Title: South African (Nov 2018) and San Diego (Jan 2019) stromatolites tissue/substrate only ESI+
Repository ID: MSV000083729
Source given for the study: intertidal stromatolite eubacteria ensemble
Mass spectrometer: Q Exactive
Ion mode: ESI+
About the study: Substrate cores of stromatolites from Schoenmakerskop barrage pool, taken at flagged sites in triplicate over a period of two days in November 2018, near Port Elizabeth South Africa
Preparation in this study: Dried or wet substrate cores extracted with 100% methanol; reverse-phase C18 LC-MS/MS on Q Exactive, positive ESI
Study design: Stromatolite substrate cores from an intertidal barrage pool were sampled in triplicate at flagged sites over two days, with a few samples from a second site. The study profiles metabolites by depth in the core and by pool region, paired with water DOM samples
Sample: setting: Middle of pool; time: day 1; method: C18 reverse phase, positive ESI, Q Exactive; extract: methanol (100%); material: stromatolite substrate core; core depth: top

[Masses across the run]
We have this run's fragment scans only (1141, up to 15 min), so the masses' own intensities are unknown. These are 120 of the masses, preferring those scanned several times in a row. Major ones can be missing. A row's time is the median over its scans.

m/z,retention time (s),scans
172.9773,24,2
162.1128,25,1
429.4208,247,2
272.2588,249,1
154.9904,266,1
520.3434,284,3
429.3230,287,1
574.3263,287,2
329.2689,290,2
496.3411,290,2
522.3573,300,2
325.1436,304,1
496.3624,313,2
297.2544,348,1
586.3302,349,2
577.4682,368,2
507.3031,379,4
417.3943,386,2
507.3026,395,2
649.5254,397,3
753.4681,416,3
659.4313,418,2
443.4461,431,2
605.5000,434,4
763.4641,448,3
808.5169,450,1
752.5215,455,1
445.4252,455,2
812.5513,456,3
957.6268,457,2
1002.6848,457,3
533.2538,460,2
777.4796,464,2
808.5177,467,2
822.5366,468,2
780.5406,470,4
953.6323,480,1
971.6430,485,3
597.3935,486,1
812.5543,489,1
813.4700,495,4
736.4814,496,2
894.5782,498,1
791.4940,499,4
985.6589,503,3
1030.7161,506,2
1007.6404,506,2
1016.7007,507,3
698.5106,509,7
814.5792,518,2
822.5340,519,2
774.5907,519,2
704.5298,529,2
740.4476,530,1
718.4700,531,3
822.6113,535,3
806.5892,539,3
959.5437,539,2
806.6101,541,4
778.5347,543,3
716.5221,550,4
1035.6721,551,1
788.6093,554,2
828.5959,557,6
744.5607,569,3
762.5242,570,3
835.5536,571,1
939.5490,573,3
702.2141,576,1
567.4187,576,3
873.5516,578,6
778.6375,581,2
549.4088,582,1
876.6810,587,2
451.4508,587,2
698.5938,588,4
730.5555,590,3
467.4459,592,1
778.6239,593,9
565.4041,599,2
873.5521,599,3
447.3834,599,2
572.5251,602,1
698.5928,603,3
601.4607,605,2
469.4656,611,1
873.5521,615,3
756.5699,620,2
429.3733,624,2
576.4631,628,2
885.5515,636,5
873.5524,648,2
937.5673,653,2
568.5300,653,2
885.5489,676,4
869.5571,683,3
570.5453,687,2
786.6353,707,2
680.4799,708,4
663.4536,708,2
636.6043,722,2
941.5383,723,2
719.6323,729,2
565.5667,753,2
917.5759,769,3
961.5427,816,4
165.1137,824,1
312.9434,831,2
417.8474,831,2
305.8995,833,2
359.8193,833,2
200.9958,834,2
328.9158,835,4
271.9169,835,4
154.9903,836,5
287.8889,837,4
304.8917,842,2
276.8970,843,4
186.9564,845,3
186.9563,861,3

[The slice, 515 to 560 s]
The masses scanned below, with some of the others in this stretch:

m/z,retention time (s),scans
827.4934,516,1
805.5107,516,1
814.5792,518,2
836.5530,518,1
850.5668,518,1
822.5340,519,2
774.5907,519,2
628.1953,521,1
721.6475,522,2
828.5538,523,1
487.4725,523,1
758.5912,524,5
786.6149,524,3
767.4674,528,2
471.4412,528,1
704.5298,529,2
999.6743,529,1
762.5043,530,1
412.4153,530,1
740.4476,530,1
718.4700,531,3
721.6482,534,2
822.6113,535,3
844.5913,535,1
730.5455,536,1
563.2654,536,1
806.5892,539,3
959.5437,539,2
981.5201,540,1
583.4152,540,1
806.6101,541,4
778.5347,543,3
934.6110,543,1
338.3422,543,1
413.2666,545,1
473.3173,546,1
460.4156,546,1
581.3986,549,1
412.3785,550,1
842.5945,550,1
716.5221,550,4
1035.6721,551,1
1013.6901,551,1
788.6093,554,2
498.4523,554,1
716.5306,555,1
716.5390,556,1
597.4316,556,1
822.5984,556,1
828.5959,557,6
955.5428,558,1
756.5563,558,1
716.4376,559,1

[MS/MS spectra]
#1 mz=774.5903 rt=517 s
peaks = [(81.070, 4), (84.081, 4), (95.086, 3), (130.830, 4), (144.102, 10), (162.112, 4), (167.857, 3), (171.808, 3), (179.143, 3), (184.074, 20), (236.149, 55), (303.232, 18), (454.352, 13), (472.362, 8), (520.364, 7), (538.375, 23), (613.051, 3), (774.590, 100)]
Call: Low-mass fragments fit 144.102 C7H14NO2+, 95.086 C7H11+, 84.081 C5H10N+, 81.070 C6H9+. No formula scored well. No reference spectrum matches.

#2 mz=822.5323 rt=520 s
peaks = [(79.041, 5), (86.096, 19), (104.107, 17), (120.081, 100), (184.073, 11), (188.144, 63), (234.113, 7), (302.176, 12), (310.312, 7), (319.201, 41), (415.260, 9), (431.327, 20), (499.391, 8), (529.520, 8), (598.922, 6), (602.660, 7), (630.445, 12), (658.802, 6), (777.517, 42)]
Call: Low-mass fragments fit 120.081 C8H10N+, 104.107 C5H14NO+, 86.096 C5H12N+. Possible markers: 120.081 (phenylalanine immonium), 104.107 (choline). No formula scored well. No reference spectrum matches.

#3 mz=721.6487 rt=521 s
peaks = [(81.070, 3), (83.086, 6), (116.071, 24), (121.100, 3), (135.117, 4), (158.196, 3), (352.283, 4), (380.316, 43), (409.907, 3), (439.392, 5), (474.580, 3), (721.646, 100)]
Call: Low-mass fragments fit 135.117 C10H15+, 116.071 C5H10NO2+, 83.086 C6H11+, 81.070 C6H9+. No formula scored well. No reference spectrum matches.

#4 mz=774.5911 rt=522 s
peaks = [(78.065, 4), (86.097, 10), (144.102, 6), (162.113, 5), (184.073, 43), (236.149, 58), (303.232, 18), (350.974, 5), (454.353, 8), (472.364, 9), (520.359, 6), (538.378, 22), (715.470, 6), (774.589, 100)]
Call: Low-mass fragments fit 162.113 C7H16NO3+, 144.102 C7H14NO2+, 86.097 C5H12N+. No formula scored well. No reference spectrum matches.

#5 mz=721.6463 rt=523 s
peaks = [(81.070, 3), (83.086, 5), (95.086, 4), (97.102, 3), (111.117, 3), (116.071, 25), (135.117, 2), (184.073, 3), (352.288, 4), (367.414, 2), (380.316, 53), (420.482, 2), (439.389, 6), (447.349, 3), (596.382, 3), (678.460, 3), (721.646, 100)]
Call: Formula candidates: C44H85N2O5+ 0.64. Under C44H85N2O5+: peaks explained: 439.389 C26H51N2O3+, 380.316 C23H42NO3+, 135.117 C10H15+, 116.071 C5H10NO2+, 111.117 C8H15+, 97.102 C7H13+, 95.086 C7H11+, 83.086 C6H11+, 81.070 C6H9+. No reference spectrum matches.

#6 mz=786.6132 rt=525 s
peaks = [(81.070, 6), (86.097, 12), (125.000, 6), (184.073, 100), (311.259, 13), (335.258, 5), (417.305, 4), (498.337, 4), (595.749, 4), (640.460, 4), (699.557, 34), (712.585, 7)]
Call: Low-mass fragments fit 86.097 C5H12N+, 81.070 C6H9+. No formula scored well. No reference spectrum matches.

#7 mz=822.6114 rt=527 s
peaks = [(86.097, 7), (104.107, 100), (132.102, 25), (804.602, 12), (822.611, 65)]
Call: Neutral losses: H2O to 804.602. Low-mass fragments fit 132.102 C6H14NO2+, 104.107 C5H14NO+, 86.097 C5H12N+. Possible markers: 104.107 (choline). No formula scored well. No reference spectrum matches.

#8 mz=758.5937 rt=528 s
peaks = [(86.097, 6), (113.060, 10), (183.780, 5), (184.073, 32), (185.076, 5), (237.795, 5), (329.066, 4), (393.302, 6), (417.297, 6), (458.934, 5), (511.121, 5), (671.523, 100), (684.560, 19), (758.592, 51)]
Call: Low-mass fragments fit 113.060 C6H9O2+, 86.097 C5H12N+. No formula scored well. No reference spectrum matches.

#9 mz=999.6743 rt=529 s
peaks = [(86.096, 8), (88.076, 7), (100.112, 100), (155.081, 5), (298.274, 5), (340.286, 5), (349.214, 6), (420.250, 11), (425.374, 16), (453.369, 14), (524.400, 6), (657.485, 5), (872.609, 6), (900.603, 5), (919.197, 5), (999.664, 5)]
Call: Low-mass fragments fit 155.081 C7H11N2O2+, 100.112 C6H14N+, 88.076 C4H10NO+, 86.096 C5H12N+. No formula scored well. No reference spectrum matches.

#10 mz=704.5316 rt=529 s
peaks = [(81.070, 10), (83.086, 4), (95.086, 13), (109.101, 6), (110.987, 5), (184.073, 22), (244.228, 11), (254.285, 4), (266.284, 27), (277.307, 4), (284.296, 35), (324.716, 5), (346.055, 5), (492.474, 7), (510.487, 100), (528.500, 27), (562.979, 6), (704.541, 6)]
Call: Tentatively Alpha-Galactouronosylceramide II, CCCCCCCCCCCCCCCC(O)C(COC1OC(C(=O)O)C(O)C(O)C1O)NC(=O)C(O)CCCCCCCCCCCC or a related isomer (C38H73NO10, [M+H]+). Estimated probability 0.67.
Annotated peaks:
  528.500: C32H66NO4+
  510.487: C32H64NO3+
  284.296: C18H38NO+
  266.284: C18H36N+
  254.285: C17H36N+
  244.228: C14H30NO2+
  109.101: C8H13+
  95.086: C7H11+
  83.086: C6H11+
  81.070: C6H9+

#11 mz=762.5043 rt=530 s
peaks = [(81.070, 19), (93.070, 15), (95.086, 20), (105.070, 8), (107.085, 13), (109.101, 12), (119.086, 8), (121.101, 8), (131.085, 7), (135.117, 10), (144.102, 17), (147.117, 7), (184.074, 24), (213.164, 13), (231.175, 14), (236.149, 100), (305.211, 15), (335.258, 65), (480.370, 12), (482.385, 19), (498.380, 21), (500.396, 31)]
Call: C43H73NO8P+; most likely C43H72NO8P as [M+H]+. No structure assigned. This scan alone may not settle the call. Estimated probability 0.83.
Annotated peaks:
  482.385: C28H52NO5+
  480.370: C28H50NO5+
  335.258: C21H35O3+
  305.211: C19H29O3+
  236.149: C10H22NO5+
  231.175: C16H23O+
  213.164: C16H21+
  184.074: C5H15NO4P+
  147.117: C11H15+
  144.102: C7H14NO2+
  135.117: C10H15+
  131.085: C10H11+
  121.101: C9H13+
  119.086: C9H11+
  109.101: C8H13+
  107.085: C8H11+
  105.070: C8H9+
  95.086: C7H11+
  93.070: C7H9+
  81.070: C6H9+

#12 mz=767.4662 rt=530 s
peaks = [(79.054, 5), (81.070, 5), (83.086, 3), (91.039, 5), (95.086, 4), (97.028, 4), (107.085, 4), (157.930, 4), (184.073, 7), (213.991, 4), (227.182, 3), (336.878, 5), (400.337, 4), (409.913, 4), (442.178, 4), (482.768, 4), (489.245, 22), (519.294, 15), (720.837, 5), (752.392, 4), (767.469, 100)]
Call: Low-mass fragments fit 107.085 C8H11+, 97.028 C5H5O2+, 95.086 C7H11+, 91.039 C3H7O3+, 83.086 C6H11+, 81.070 C6H9+, 79.054 C6H7+. No formula scored well. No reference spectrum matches.

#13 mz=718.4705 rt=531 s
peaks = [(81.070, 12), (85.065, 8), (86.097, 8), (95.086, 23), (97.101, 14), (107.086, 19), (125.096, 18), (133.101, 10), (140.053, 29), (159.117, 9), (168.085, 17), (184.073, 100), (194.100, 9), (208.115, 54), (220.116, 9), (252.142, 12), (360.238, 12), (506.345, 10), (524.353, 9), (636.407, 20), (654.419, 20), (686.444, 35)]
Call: Neutral losses: CH4O to 686.444. Low-mass fragments fit 159.117 C12H15+, 133.101 C10H13+, 125.096 C8H13O+, 107.086 C8H11+, 97.101 C7H13+, 95.086 C7H11+, 86.097 C5H12N+, 85.065 C5H9O+, 81.070 C6H9+. No formula scored well. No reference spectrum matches.

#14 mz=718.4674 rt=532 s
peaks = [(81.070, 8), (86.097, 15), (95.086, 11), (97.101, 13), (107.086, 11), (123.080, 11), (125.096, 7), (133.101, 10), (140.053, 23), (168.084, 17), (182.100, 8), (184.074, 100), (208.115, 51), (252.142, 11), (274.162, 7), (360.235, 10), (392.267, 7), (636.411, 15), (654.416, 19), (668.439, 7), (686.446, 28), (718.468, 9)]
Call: Best ion formula, uncertain: C37H69NO10P+. Another ion of the same compound would help confirm this.

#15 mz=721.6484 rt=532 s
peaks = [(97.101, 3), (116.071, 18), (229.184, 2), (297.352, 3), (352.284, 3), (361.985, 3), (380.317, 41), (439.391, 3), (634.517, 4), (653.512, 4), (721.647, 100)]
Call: Low-mass fragments fit 116.071 C5H10NO2+, 97.101 C7H13+. No formula scored well. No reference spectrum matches.

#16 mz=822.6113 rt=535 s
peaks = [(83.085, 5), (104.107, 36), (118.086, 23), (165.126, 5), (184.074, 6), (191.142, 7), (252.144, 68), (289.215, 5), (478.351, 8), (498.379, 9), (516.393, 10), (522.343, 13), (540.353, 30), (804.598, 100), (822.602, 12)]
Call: Low-mass fragments fit 118.086 C5H12NO2+, 104.107 C5H14NO+. Possible markers: 104.107 (choline). No formula scored well. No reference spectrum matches.

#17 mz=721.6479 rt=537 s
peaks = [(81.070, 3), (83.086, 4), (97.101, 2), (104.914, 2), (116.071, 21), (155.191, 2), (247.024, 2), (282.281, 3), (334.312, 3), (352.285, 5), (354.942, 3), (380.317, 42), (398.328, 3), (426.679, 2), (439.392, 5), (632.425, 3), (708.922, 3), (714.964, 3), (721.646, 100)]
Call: Low-mass fragments fit 116.071 C5H10NO2+, 97.101 C7H13+, 83.086 C6H11+, 81.070 C6H9+. No formula scored well. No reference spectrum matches.

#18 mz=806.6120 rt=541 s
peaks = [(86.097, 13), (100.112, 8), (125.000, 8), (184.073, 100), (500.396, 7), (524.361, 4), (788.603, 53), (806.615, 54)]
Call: Neutral losses: H2O to 788.603. Low-mass fragments fit 100.112 C6H14N+, 86.097 C5H12N+. No formula scored well. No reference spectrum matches.

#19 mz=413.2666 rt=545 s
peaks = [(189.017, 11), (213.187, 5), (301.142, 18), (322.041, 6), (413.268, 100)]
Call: Tentatively Dioctyl Phthalate, CCCCCCCCOC(=O)c1ccccc1C(=O)OCCCCCCCC or a related isomer (C24H38O4, [M+Na]+). Estimated probability 0.52. Likely class: Benzene and substituted derivatives.
Ranked candidates for C24H38O4 [M+Na]+:
  Dioctyl Phthalate, CCCCCCCCOC(=O)c1ccccc1C(=O)OCCCCCCCC 47%
  Diisooctyl phthalate, CC(C)CCCCCOC(=O)c1ccccc1C(=O)OCCCCCC(C)C 9%
  CCCCCCC(C)OC(=O)c1ccccc1C(=O)OC(C)CCCCCC 4%
  bis(2-methylheptyl) benzene-1,2-dicarboxylate, CCCCCC(C)COC(=O)c1ccccc1C(=O)OCC(C)CCCCC 3%
  not listed 37%
Annotated peaks:
  413.268: C24H38NaO4+ (precursor)
  301.142: C16H22NaO4+
  189.017: C8H6NaO4+

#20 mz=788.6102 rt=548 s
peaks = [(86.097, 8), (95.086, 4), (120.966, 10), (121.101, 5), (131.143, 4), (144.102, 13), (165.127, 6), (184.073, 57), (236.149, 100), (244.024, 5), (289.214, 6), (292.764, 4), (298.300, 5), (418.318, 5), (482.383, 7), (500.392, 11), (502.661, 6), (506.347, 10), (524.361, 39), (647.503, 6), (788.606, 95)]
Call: Best ion formula, uncertain: C44H85NO8P+. What was isolated is the M+2 isotope of that ion. Estimated probability 0.60.

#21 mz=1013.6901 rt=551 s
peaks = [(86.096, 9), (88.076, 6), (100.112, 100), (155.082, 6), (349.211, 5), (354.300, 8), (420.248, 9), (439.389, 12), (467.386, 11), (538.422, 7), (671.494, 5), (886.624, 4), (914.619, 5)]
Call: Low-mass fragments fit 155.082 C7H11N2O2+, 100.112 C6H14N+, 88.076 C4H10NO+, 86.096 C5H12N+. No formula scored well. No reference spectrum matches.

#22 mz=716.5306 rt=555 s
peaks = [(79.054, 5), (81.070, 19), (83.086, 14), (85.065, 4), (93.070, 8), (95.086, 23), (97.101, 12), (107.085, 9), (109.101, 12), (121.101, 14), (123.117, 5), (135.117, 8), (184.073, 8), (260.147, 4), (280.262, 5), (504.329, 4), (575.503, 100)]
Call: Formula candidates: C39H74NO10+ 0.79. Under C39H74NO10+: assigned ions: 575.503 C37H67O4+, 135.117 C10H15+, 123.117 C9H15+, 121.101 C9H13+, 109.101 C8H13+, 107.085 C8H11+, 97.101 C7H13+, 95.086 C7H11+, 93.070 C7H9+, 85.065 C5H9O+, 83.086 C6H11+, 81.070 C6H9+, 79.054 C6H7+. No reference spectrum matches.

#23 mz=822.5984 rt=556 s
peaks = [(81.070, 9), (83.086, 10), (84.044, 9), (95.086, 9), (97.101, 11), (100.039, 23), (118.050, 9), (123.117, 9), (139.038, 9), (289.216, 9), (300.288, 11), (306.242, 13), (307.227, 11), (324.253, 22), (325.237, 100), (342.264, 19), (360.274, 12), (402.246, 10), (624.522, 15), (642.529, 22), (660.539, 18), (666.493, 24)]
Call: Best ion formula, uncertain: C45H86NNaO8P+.
Annotated peaks:
  360.274: C19H38NO5+
  342.264: C19H36NO4+
  325.237: C19H33O4+
  324.253: C19H34NO3+
  307.227: C19H31O3+
  289.216: C19H29O2+
  139.038: C7H7O3+
  123.117: C9H15+
  118.050: C4H8NO3+
  100.039: C4H6NO2+
  97.101: C7H13+
  95.086: C7H11+
  84.044: C4H6NO+
  83.086: C6H11+
  81.070: C6H9+

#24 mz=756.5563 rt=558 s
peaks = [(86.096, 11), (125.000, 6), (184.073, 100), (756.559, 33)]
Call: C42H79NO8P+; most likely C42H78NO8P as [M+H]+. No structure assigned. Estimated probability 0.97.
Annotated peaks:
  756.559: C42H79NO8P+ (precursor)
  184.073: C5H15NO4P+
  125.000: C2H6O4P+
  86.096: C5H12N+

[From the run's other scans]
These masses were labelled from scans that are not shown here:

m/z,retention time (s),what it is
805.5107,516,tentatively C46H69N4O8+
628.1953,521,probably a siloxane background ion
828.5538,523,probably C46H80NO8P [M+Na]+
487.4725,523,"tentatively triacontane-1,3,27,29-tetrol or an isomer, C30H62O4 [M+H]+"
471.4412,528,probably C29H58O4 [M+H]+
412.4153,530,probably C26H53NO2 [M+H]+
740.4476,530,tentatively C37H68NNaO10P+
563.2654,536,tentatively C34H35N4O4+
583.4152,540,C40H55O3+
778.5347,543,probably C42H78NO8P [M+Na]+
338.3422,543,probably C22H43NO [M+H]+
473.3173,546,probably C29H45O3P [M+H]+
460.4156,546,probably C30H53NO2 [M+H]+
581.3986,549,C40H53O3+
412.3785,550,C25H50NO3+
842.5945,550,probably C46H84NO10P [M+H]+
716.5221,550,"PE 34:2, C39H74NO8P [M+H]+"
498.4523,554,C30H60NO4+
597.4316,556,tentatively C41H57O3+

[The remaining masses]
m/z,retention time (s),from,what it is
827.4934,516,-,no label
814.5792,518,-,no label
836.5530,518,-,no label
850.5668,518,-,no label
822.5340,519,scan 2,no label
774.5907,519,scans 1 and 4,no label
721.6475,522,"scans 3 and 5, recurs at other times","no label (perhaps background, or a peak's tail)"
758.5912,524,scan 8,no label
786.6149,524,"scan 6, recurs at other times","no label (perhaps background, or a peak's tail)"
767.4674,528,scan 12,no label
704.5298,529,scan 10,"tentatively Alpha-Galactouronosylceramide II or an isomer, C38H73NO10 [M+H]+"
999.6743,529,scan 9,no label
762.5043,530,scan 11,probably C43H72NO8P [M+H]+
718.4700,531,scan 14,tentatively C37H69NO10P+
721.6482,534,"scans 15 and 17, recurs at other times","no label (perhaps background, or a peak's tail)"
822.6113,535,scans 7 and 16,no label
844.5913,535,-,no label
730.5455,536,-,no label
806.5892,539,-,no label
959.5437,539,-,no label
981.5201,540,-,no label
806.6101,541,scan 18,no label
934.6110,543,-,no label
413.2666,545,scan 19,"tentatively Dioctyl Phthalate or an isomer, C24H38O4 [M+Na]+, usually a lab contaminant"
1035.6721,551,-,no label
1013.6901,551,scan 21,no label
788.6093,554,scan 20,perhaps an isotope peak of C44H85NO8P+
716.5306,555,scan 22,no label
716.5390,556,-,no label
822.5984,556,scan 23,tentatively C45H86NNaO8P+
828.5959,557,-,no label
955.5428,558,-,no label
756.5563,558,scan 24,probably C42H78NO8P [M+H]+
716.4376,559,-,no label